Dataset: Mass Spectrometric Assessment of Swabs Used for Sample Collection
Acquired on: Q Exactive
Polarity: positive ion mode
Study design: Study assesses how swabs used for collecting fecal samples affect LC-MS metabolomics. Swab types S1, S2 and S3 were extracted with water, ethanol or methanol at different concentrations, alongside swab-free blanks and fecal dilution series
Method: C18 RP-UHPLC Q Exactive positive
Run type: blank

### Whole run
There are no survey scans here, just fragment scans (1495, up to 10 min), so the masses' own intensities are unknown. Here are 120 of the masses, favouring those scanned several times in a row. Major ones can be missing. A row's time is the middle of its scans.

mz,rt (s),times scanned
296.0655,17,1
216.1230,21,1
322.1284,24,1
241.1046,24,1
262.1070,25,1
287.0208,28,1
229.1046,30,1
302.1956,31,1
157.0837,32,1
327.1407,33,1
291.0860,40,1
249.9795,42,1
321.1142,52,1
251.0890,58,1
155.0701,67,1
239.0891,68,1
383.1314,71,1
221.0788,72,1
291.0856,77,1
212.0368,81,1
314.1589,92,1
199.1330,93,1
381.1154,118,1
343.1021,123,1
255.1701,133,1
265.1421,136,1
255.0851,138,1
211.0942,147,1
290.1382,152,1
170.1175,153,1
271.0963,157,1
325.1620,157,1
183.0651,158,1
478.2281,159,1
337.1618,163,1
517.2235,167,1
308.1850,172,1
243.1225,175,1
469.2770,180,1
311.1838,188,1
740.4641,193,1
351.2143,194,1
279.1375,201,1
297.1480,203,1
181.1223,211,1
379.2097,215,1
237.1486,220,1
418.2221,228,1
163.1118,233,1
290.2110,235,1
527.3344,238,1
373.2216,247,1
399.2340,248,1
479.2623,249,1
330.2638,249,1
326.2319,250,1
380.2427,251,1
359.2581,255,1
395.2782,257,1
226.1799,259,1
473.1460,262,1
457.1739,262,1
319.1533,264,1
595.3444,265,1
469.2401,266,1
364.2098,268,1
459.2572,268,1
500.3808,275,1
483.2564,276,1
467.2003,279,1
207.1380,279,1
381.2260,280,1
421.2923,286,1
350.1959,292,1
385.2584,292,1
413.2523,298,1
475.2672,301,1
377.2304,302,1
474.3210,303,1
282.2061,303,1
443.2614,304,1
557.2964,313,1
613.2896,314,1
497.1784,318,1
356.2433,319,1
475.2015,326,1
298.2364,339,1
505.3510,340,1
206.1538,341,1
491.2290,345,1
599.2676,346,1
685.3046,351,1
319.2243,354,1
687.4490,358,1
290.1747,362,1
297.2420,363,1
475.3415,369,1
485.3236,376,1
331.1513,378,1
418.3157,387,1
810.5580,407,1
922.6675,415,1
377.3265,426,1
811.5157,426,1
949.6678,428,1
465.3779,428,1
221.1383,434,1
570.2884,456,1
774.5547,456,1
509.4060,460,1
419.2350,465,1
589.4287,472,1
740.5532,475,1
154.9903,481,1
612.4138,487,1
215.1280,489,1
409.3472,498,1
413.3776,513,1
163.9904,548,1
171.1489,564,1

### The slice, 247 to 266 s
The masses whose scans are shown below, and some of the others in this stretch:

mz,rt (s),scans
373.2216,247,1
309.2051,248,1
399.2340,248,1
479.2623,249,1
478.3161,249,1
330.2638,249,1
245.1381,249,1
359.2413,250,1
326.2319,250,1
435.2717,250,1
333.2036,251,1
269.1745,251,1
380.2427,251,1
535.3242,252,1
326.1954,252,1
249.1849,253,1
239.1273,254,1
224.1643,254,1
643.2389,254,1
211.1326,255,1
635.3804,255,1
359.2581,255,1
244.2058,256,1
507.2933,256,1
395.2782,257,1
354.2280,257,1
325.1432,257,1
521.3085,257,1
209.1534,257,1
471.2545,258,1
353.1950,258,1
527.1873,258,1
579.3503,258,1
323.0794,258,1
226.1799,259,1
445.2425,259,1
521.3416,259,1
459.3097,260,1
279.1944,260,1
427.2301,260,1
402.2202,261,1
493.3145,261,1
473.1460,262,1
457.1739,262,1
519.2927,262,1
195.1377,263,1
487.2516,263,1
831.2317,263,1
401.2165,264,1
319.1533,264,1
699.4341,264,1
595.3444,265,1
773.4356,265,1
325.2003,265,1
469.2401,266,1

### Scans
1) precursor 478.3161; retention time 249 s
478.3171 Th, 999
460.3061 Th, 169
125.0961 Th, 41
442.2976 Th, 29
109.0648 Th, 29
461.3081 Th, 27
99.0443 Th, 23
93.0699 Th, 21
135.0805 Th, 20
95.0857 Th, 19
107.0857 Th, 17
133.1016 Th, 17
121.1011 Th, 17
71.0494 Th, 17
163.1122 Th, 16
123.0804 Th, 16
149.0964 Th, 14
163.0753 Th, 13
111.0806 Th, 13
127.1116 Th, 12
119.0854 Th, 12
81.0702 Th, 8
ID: Ion formula probably C27H44NO6+.
Assigned peaks: 71.0494 C4H7O+; 81.0702 C6H9+; 93.0699 C7H9+; 95.0857 C7H11+; 99.0443 C5H7O2+; 107.0857 C8H11+; 109.0648 C7H9O+; 111.0806 C7H11O+; 119.0854 C9H11+; 121.1011 C9H13+; 127.1116 C8H15O+; 133.1016 C10H13+; 135.0805 C9H11O+; 149.0964 C10H13O+; 163.0753 C10H11O2+; 163.1122 C11H15O+; 460.3061 C27H42NO5+ (loss of H2O); 478.3171 C27H44NO6+ precursor

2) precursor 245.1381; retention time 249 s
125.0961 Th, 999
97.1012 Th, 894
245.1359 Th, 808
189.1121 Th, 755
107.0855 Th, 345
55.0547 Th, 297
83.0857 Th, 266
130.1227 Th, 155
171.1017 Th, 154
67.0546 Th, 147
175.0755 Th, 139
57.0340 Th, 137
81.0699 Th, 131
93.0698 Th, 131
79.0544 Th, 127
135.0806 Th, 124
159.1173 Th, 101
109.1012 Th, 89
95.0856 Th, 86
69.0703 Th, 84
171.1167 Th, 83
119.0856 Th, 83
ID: Precursor loses C6H10O5 to 83.0857. Fragments with one fitting formula: 171.1017 C9H15O3+, 159.1173 C12H15+, 109.1012 C8H13+, 107.0855 C8H11+, 97.1012 C7H13+, 95.0856 C7H11+, 93.0698 C7H9+, 83.0857 C6H11+, 81.0699 C6H9+, 79.0544 C6H7+, 69.0703 C5H9+, 67.0546 C5H7+, 57.0340 C3H5O+, 55.0547 C4H7+. Formula: undetermined. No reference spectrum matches.

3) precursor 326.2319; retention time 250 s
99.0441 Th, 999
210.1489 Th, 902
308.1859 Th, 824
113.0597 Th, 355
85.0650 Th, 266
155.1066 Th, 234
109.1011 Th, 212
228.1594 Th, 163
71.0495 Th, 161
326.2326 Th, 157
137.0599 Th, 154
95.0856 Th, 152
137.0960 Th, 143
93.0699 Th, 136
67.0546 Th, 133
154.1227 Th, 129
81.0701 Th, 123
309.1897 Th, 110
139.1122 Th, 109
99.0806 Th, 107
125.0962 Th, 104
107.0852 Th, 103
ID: Ion C18H32NO4+, likely [M+H]+ of C18H31NO4; structure open.
Assigned peaks: 67.0546 C5H7+; 71.0495 C4H7O+; 81.0701 C6H9+; 85.0650 C5H9O+; 93.0699 C7H9+; 95.0856 C7H11+; 99.0441 C5H7O2+; 99.0806 C6H11O+; 107.0852 C8H11+; 109.1011 C8H13+; 113.0597 C6H9O2+; 137.0599 C8H9O2+ (loss of C10H23NO2); 137.0960 C9H13O+ (loss of C9H19NO3); 139.1122 C9H15O+ (loss of C9H17NO3); 154.1227 C9H16NO+ (loss of C9H16O3); 155.1066 C9H15O2+ (loss of C9H17NO2); 210.1489 C12H20NO2+ (loss of C6H12O2); 228.1594 C12H22NO3+ (loss of C6H10O); 326.2326 C18H32NO4+ precursor

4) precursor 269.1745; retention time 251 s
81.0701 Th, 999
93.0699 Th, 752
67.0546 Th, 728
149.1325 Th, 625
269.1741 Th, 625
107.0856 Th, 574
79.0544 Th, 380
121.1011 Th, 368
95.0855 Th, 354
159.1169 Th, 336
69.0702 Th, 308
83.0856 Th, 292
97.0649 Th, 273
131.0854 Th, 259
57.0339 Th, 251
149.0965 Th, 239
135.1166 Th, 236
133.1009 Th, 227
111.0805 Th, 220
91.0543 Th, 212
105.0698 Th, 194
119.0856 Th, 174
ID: The ion is C15H25O4+.
Assigned peaks: 57.0339 C3H5O+; 67.0546 C5H7+; 69.0702 C5H9+; 79.0544 C6H7+ (loss of C9H18O4); 81.0701 C6H9+ (loss of C9H16O4); 83.0856 C6H11+ (loss of C9H14O4); 91.0543 C7H7+ (loss of C8H18O4); 93.0699 C7H9+ (loss of C8H16O4); 95.0855 C7H11+ (loss of C8H14O4); 97.0649 C6H9O+ (loss of C9H16O3); 105.0698 C8H9+ (loss of C7H16O4); 107.0856 C8H11+ (loss of C7H14O4); 111.0805 C7H11O+ (loss of C8H14O3); 119.0856 C9H11+ (loss of C6H14O4); 121.1011 C9H13+ (loss of C6H12O4); 131.0854 C10H11+; 133.1009 C10H13+ (loss of C5H12O4); 135.1166 C10H15+ (loss of C5H10O4); 149.0965 C10H13O+ (loss of C5H12O3); 149.1325 C11H17+ (loss of C4H8O4); 159.1169 C12H15+; 269.1741 C15H25O4+ precursor

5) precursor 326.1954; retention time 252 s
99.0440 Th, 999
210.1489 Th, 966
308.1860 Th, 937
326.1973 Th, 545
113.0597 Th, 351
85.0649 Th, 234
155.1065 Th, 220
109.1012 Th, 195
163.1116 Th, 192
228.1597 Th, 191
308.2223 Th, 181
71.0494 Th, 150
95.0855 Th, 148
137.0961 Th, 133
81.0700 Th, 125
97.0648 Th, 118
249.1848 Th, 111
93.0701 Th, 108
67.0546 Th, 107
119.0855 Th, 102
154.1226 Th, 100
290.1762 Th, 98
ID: Ion formula probably C17H28NO5+.
Assigned peaks: 67.0546 C5H7+; 71.0494 C4H7O+; 81.0700 C6H9+; 85.0649 C5H9O+; 93.0701 C7H9+; 95.0855 C7H11+; 97.0648 C6H9O+; 99.0440 C5H7O2+; 109.1012 C8H13+; 113.0597 C6H9O2+; 119.0855 C9H11+; 137.0961 C9H13O+ (loss of C8H15NO4); 154.1226 C9H16NO+ (loss of C8H12O4); 155.1065 C9H15O2+ (loss of C8H13NO3); 163.1116 C11H15O+ (loss of C6H13NO4); 210.1489 C12H20NO2+ (loss of C5H8O3); 228.1597 C12H22NO3+ (loss of C5H6O2); 249.1848 C16H25O2+ (loss of CH3NO3); 290.1762 C17H24NO3+ (loss of 2 H2O); 308.1860 C17H26NO4+ (loss of H2O); 326.1973 C17H28NO5+ precursor

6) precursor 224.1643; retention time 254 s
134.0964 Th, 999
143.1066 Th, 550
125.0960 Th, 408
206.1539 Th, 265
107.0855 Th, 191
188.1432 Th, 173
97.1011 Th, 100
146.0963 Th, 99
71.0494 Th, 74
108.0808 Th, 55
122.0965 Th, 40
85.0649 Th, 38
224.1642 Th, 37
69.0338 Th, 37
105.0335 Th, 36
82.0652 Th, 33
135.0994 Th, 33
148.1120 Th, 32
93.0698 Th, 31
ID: The ion is C13H22NO2+.
Assigned peaks: 71.0494 C4H7O+ (loss of C9H15NO); 97.1011 C7H13+ (loss of C6H9NO2); 107.0855 C8H11+ (loss of C5H11NO2); 108.0808 C7H10N+ (loss of C6H12O2); 122.0965 C8H12N+ (loss of C5H10O2); 134.0964 C9H12N+ (loss of C4H10O2); 143.1066 C8H15O2+ (loss of C5H7N); 146.0963 C10H12N+; 188.1432 C13H18N+ (loss of 2 H2O); 206.1539 C13H20NO+ (loss of H2O); 224.1642 C13H22NO2+ precursor

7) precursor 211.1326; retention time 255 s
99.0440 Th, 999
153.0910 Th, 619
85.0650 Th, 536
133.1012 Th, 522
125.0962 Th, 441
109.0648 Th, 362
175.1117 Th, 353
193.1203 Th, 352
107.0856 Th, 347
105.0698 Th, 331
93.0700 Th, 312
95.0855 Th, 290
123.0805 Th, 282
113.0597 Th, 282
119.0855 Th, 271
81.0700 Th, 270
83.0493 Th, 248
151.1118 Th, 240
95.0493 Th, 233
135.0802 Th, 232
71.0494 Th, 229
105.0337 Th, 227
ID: The ion is C12H19O3+.
Assigned peaks: 71.0494 C4H7O+ (loss of C8H12O2); 81.0700 C6H9+ (loss of C6H10O3); 83.0493 C5H7O+ (loss of C7H12O2); 85.0650 C5H9O+ (loss of C7H10O2); 93.0700 C7H9+ (loss of C5H10O3); 95.0493 C6H7O+ (loss of C6H12O2); 95.0855 C7H11+ (loss of C5H8O3); 99.0440 C5H7O2+ (loss of C7H12O); 105.0337 C7H5O+; 105.0698 C8H9+ (loss of C4H10O3); 107.0856 C8H11+ (loss of C4H8O3); 109.0648 C7H9O+ (loss of C5H10O2); 113.0597 C6H9O2+ (loss of C6H10O); 119.0855 C9H11+ (loss of C3H8O3); 133.1012 C10H13+ (loss of C2H6O3); 135.0802 C9H11O+ (loss of C3H8O2); 151.1118 C10H15O+ (loss of C2H4O2); 153.0910 C9H13O2+ (loss of C3H6O); 175.1117 C12H15O+ (loss of 2 H2O)

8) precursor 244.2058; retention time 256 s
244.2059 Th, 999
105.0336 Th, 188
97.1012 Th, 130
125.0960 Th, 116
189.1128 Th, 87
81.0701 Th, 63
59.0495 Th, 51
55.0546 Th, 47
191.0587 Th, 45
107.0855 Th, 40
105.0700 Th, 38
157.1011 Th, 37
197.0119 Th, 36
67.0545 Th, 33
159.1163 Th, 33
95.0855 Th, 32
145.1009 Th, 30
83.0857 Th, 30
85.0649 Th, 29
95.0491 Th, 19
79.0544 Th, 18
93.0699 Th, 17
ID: Fragments with one fitting formula: 159.1163 C12H15+, 157.1011 C12H13+, 145.1009 C11H13+, 107.0855 C8H11+, 105.0700 C8H9+, 97.1012 C7H13+, 95.0855 C7H11+, 93.0699 C7H9+, 83.0857 C6H11+, 81.0701 C6H9+, 79.0544 C6H7+, 67.0545 C5H7+, 55.0546 C4H7+. Formula: undetermined. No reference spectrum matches.

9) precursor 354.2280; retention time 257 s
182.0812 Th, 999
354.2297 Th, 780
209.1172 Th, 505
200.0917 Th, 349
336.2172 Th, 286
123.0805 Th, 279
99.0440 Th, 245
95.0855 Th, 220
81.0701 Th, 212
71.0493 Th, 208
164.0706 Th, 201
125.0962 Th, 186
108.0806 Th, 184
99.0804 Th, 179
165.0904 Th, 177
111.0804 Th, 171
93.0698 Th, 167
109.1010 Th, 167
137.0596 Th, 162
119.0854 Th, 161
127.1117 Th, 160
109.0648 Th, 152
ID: The ion is C19H32NO5+.
Assigned peaks: 71.0493 C4H7O+; 81.0701 C6H9+; 93.0698 C7H9+; 95.0855 C7H11+; 99.0440 C5H7O2+; 99.0804 C6H11O+; 108.0806 C7H10N+; 109.0648 C7H9O+; 109.1010 C8H13+; 111.0804 C7H11O+; 119.0854 C9H11+; 127.1117 C8H15O+; 137.0596 C8H9O2+; 164.0706 C9H10NO2+ (loss of C10H22O3); 165.0904 C10H13O2+ (loss of C9H19NO3); 182.0812 C9H12NO3+ (loss of C10H20O2); 200.0917 C9H14NO4+ (loss of C10H18O); 209.1172 C12H17O3+ (loss of C7H15NO2); 336.2172 C19H30NO4+ (loss of H2O); 354.2297 C19H32NO5+ precursor

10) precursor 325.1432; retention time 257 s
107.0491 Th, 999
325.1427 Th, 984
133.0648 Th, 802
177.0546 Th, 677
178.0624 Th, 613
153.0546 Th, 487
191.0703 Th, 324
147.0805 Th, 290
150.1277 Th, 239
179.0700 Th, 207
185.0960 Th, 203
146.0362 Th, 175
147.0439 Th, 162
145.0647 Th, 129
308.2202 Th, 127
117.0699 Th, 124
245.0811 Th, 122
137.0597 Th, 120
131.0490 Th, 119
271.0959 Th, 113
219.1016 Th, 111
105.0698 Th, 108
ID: The ion is C20H21O4+.
Assigned peaks: 105.0698 C8H9+; 107.0491 C7H7O+; 117.0699 C9H9+; 131.0490 C9H7O+ (loss of C11H14O3); 133.0648 C9H9O+ (loss of C11H12O3); 137.0597 C8H9O2+ (loss of C12H12O2); 145.0647 C10H9O+ (loss of C10H12O3); 146.0362 C9H6O2+•; 147.0439 C9H7O2+ (loss of C11H14O2); 147.0805 C10H11O+ (loss of C10H10O3); 153.0546 C8H9O3+ (loss of C12H12O); 177.0546 C10H9O3+ (loss of C10H12O); 178.0624 C10H10O3+•; 179.0700 C10H11O3+ (loss of C10H10O); 185.0960 C13H13O+ (loss of C7H8O3); 191.0703 C11H11O3+ (loss of C9H10O); 219.1016 C13H15O3+ (loss of C7H6O); 245.0811 C14H13O4+ (loss of C6H8); 271.0959 C16H15O4+ (loss of C4H6); 325.1427 C20H21O4+ precursor

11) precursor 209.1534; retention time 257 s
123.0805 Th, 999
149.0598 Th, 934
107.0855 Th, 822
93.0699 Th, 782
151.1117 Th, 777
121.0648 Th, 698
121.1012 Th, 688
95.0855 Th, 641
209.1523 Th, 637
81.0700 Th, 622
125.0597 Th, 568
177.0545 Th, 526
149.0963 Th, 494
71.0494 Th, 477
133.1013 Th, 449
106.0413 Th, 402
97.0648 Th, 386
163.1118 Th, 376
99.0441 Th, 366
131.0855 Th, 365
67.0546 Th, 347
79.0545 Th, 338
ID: The ion is C13H21O2+.
Assigned peaks: 67.0546 C5H7+ (loss of C8H14O2); 71.0494 C4H7O+ (loss of C9H14O); 79.0545 C6H7+ (loss of C7H14O2); 81.0700 C6H9+ (loss of C7H12O2); 93.0699 C7H9+ (loss of C6H12O2); 95.0855 C7H11+ (loss of C6H10O2); 97.0648 C6H9O+ (loss of C7H12O); 99.0441 C5H7O2+ (loss of C8H14); 106.0413 C7H6O+•; 107.0855 C8H11+ (loss of C5H10O2); 121.0648 C8H9O+ (loss of C5H12O); 121.1012 C9H13+ (loss of C4H8O2); 125.0597 C7H9O2+ (loss of C6H12); 131.0855 C10H11+; 133.1013 C10H13+ (loss of C3H8O2); 149.0963 C10H13O+ (loss of C3H8O); 151.1117 C10H15O+ (loss of C3H6O); 163.1118 C11H15O+ (loss of C2H6O); 209.1523 C13H21O2+ precursor

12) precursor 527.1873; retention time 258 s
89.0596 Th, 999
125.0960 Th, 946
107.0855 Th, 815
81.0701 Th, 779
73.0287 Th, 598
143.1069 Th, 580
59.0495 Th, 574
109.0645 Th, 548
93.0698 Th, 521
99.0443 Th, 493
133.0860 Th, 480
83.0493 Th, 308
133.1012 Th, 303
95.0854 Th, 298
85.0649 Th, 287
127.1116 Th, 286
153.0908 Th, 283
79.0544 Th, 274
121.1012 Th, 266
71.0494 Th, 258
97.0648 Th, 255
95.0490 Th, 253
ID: Fragments with one fitting formula: 143.1069 C8H15O2+, 133.1012 C10H13+, 133.0860 C6H13O3+, 127.1116 C8H15O+, 121.1012 C9H13+, 107.0855 C8H11+, 99.0443 C5H7O2+, 97.0648 C6H9O+, 95.0854 C7H11+, 95.0490 C6H7O+, 93.0698 C7H9+, 89.0596 C4H9O2+, 85.0649 C5H9O+, 83.0493 C5H7O+, 81.0701 C6H9+, 79.0544 C6H7+, 73.0287 C3H5O2+, 71.0494 C4H7O+, 59.0495 C3H7O+. Commonly read as 133.0860 (polyethylene glycol unit), 89.0596 (polyethylene glycol unit), though other structures fit. Formula: undetermined. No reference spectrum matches.

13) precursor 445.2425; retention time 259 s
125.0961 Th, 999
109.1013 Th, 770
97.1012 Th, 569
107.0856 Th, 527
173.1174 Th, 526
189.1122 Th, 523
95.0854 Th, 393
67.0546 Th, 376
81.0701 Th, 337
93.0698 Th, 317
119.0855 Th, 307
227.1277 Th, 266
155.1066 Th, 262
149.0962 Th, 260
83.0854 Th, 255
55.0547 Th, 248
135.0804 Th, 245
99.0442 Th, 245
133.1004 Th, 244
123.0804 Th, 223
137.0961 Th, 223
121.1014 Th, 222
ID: Ion formula probably C22H37O9+.
Assigned peaks: 55.0547 C4H7+; 67.0546 C5H7+; 81.0701 C6H9+; 83.0854 C6H11+; 93.0698 C7H9+; 95.0854 C7H11+; 97.1012 C7H13+; 99.0442 C5H7O2+; 107.0856 C8H11+; 109.1013 C8H13+; 119.0855 C9H11+; 121.1014 C9H13+; 133.1004 C10H13+; 135.0804 C9H11O+; 137.0961 C9H13O+; 149.0962 C10H13O+; 155.1066 C9H15O2+; 173.1174 C9H17O3+; 189.1122 C9H17O4+; 227.1277 C12H19O4+

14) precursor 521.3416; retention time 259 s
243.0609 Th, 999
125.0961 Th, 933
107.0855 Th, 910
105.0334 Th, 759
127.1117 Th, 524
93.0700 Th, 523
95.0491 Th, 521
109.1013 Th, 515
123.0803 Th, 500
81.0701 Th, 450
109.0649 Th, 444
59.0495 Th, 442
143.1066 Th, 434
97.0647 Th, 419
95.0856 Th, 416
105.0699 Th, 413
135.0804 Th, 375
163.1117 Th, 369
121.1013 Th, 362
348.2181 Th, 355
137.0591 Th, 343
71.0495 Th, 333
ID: Fragments with one fitting formula: 163.1117 C11H15O+, 143.1066 C8H15O2+, 135.0804 C9H11O+, 127.1117 C8H15O+, 121.1013 C9H13+, 109.1013 C8H13+, 109.0649 C7H9O+, 107.0855 C8H11+, 105.0699 C8H9+, 97.0647 C6H9O+, 95.0856 C7H11+, 95.0491 C6H7O+, 93.0700 C7H9+, 81.0701 C6H9+, 71.0495 C4H7O+, 59.0495 C3H7O+. Formula: undetermined. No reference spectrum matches.

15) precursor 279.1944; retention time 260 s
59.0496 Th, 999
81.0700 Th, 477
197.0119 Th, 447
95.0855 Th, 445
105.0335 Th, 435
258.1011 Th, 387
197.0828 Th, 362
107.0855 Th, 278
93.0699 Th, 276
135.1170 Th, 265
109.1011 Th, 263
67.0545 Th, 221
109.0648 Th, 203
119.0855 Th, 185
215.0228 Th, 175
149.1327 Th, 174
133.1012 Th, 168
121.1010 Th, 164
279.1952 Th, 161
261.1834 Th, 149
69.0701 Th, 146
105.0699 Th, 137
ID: Ion C17H27O3+, likely [M+H]+ of C17H26O3; structure open.
Assigned peaks: 59.0496 C3H7O+; 67.0545 C5H7+; 69.0701 C5H9+; 81.0700 C6H9+ (loss of C11H18O3); 93.0699 C7H9+ (loss of C10H18O3); 95.0855 C7H11+ (loss of C10H16O3); 105.0335 C7H5O+ (loss of C10H22O2); 105.0699 C8H9+ (loss of C9H18O3); 107.0855 C8H11+ (loss of C9H16O3); 109.0648 C7H9O+ (loss of C10H18O2); 109.1011 C8H13+ (loss of C9H14O3); 119.0855 C9H11+ (loss of C8H16O3); 121.1010 C9H13+ (loss of C8H14O3); 133.1012 C10H13+ (loss of C7H14O3); 135.1170 C10H15+ (loss of C7H12O3); 149.1327 C11H17+ (loss of C6H10O3); 279.1952 C17H27O3+ precursor

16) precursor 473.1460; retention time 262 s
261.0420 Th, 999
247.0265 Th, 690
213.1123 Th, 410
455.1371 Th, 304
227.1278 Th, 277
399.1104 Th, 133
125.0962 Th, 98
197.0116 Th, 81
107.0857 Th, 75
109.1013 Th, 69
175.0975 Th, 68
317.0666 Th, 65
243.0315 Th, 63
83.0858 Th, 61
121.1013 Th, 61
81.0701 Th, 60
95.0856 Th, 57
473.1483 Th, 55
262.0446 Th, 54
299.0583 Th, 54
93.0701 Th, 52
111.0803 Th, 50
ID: Precursor loses H2O to 455.1371. Fragments with one fitting formula: 121.1013 C9H13+, 111.0803 C7H11O+, 109.1013 C8H13+, 107.0857 C8H11+, 95.0856 C7H11+, 93.0701 C7H9+, 83.0858 C6H11+, 81.0701 C6H9+. Candidate ion formulas, none certain: C25H21N4O6+, score 0.15; C20H26N4NaO6S+, score 0.09. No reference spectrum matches.

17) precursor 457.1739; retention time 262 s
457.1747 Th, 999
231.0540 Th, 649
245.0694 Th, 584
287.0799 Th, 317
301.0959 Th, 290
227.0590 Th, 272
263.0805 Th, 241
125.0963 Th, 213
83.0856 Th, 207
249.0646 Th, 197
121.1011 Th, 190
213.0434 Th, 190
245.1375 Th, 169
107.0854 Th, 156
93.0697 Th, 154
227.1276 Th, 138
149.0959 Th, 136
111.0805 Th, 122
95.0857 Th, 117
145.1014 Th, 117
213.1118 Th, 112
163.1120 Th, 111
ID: Fragments with one fitting formula: 163.1120 C11H15O+, 149.0959 C10H13O+, 145.1014 C11H13+, 121.1011 C9H13+, 111.0805 C7H11O+, 107.0854 C8H11+, 95.0857 C7H11+, 93.0697 C7H9+, 83.0856 C6H11+. Candidate ion formulas, none certain: C18H35O9P2+, score 0.10. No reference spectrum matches.

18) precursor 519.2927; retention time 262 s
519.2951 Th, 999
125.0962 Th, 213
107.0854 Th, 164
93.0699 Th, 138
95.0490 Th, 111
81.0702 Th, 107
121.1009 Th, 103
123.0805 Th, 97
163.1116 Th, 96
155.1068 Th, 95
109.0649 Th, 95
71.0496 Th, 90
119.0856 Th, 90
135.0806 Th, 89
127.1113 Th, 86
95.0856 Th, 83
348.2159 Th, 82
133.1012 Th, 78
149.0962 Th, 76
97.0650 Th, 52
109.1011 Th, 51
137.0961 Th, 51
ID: Ion C27H44NaO8+, likely [M+Na]+ of C27H44O8; structure open.
Possible structures for C27H44O8 [M+Na]+ (probability): muristerone a, CC(C)CCC(O)C(C)(O)C1CCC2(O)C3=CC(=O)C4(O)CC(O)C(O)CC4(C)C3C(O)CC12C (0.07); CC(C)(O)CCC(O)C(C)(O)C1CCC2(O)C3=CC(=O)C4(O)CC(O)C(O)CC4(C)C3CCC12C (0.06); Turkesterone, CC(C)(O)CCC(O)C(C)(O)C1CCC2(O)C3=CC(=O)C4CC(O)C(O)CC4(C)C3C(O)CC12C (0.06); something else (0.81)
Assigned peaks: 71.0496 C4H7O+; 81.0702 C6H9+; 93.0699 C7H9+; 95.0490 C6H7O+; 95.0856 C7H11+; 97.0650 C6H9O+; 107.0854 C8H11+; 109.0649 C7H9O+; 109.1011 C8H13+; 119.0856 C9H11+; 121.1009 C9H13+; 127.1113 C8H15O+; 133.1012 C10H13+; 135.0806 C9H11O+; 137.0961 C9H13O+; 149.0962 C10H13O+; 155.1068 C9H15O2+; 163.1116 C11H15O+; 519.2951 C27H44NaO8+ precursor

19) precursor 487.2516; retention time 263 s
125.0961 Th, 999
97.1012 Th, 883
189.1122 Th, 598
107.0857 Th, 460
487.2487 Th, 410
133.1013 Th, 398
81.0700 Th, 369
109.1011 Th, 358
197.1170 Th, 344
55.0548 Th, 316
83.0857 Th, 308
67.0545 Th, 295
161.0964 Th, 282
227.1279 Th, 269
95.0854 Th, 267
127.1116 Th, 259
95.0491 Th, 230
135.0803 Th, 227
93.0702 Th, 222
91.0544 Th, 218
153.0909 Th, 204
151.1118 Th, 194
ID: Ion formula probably C22H40NaO10+. Another ion of the same compound would help confirm this.
Assigned peaks: 55.0548 C4H7+; 67.0545 C5H7+; 81.0700 C6H9+; 83.0857 C6H11+; 91.0544 C7H7+; 93.0702 C7H9+; 95.0491 C6H7O+; 95.0854 C7H11+; 97.1012 C7H13+; 107.0857 C8H11+; 109.1011 C8H13+; 127.1116 C8H15O+; 133.1013 C10H13+; 135.0803 C9H11O+; 151.1118 C10H15O+; 153.0909 C9H13O2+; 161.0964 C11H13O+; 189.1122 C9H17O4+; 197.1170 C11H17O3+; 227.1279 C12H19O4+; 487.2487 C22H40NaO10+ precursor

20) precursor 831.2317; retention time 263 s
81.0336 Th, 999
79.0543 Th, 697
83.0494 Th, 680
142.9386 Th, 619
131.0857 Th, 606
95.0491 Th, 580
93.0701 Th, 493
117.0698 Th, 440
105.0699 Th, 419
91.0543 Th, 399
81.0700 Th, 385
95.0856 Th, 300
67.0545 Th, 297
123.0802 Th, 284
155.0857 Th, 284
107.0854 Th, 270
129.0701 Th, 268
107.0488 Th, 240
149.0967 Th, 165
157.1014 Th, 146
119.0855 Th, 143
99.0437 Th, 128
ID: Fragments with one fitting formula: 157.1014 C12H13+, 155.0857 C12H11+, 149.0967 C10H13O+, 131.0857 C10H11+, 129.0701 C10H9+, 119.0855 C9H11+, 117.0698 C9H9+, 107.0854 C8H11+, 105.0699 C8H9+, 95.0856 C7H11+, 95.0491 C6H7O+, 93.0701 C7H9+, 91.0543 C7H7+, 83.0494 C5H7O+, 81.0700 C6H9+, 81.0336 C5H5O+, 79.0543 C6H7+, 67.0545 C5H7+. Commonly read as 91.0543 (benzyl or tropylium), though other structures fit. Formula: undetermined. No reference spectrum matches.

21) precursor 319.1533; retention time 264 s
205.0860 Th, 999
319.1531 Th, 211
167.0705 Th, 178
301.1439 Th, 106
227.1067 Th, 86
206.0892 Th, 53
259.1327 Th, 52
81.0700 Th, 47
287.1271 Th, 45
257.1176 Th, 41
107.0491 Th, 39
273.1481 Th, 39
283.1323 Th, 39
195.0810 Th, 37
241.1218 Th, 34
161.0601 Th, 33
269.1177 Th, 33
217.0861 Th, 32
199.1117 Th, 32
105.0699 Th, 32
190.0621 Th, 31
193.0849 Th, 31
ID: The ion is C18H23O5+.
Assigned peaks: 81.0700 C6H9+; 167.0705 C9H11O3+ (loss of C9H12O2); 205.0860 C12H13O3+ (loss of C6H10O2); 227.1067 C15H15O2+ (loss of C3H8O3); 257.1176 C16H17O3+ (loss of C2H6O2); 259.1327 C16H19O3+ (loss of C2H4O2); 287.1271 C17H19O4+ (loss of CH4O); 301.1439 C18H21O4+ (loss of H2O); 319.1531 C18H23O5+ precursor

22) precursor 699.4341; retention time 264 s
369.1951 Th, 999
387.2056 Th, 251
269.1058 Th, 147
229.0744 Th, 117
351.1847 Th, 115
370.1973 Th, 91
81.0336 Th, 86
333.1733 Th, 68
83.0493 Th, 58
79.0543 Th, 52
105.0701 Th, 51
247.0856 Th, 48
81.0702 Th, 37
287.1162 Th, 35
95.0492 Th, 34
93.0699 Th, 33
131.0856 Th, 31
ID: Fragments with one fitting formula: 105.0701 C8H9+, 83.0493 C5H7O+, 81.0336 C5H5O+, 79.0543 C6H7+. Formula: undetermined. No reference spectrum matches.

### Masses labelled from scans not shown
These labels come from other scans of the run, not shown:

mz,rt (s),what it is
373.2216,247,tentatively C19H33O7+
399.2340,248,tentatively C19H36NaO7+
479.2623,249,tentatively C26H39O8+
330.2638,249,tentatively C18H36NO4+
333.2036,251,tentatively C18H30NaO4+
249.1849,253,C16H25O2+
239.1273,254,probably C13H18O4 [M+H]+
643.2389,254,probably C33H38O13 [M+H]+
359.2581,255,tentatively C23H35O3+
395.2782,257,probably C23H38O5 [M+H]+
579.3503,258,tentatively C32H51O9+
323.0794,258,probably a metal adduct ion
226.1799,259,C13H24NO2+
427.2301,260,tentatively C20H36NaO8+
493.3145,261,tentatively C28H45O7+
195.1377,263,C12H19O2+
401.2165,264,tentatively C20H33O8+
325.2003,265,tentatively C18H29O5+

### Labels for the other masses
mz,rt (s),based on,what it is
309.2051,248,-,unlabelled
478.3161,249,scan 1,tentatively C27H44NO6+
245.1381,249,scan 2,unlabelled
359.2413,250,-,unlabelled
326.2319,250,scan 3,probably C18H31NO4 [M+H]+
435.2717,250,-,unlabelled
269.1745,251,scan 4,C15H25O4+
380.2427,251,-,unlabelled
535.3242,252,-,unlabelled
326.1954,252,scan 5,tentatively C17H28NO5+
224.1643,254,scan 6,C13H22NO2+
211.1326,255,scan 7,C12H19O3+
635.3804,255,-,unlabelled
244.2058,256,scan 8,unlabelled
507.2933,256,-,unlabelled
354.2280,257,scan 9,C19H32NO5+
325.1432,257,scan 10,C20H21O4+
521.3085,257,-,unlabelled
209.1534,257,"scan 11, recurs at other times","C13H21O2+ (perhaps background, or a peak's tail)"
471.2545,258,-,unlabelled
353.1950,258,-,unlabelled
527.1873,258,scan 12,unlabelled
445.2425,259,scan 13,tentatively C22H37O9+
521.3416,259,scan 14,unlabelled
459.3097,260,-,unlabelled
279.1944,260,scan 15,probably C17H26O3 [M+H]+
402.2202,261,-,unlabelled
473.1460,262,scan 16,unlabelled
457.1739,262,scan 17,unlabelled
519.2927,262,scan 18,probably C27H44O8 [M+Na]+
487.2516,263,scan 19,tentatively C22H40NaO10+
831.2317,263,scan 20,unlabelled
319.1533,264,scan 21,C18H23O5+
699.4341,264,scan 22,unlabelled
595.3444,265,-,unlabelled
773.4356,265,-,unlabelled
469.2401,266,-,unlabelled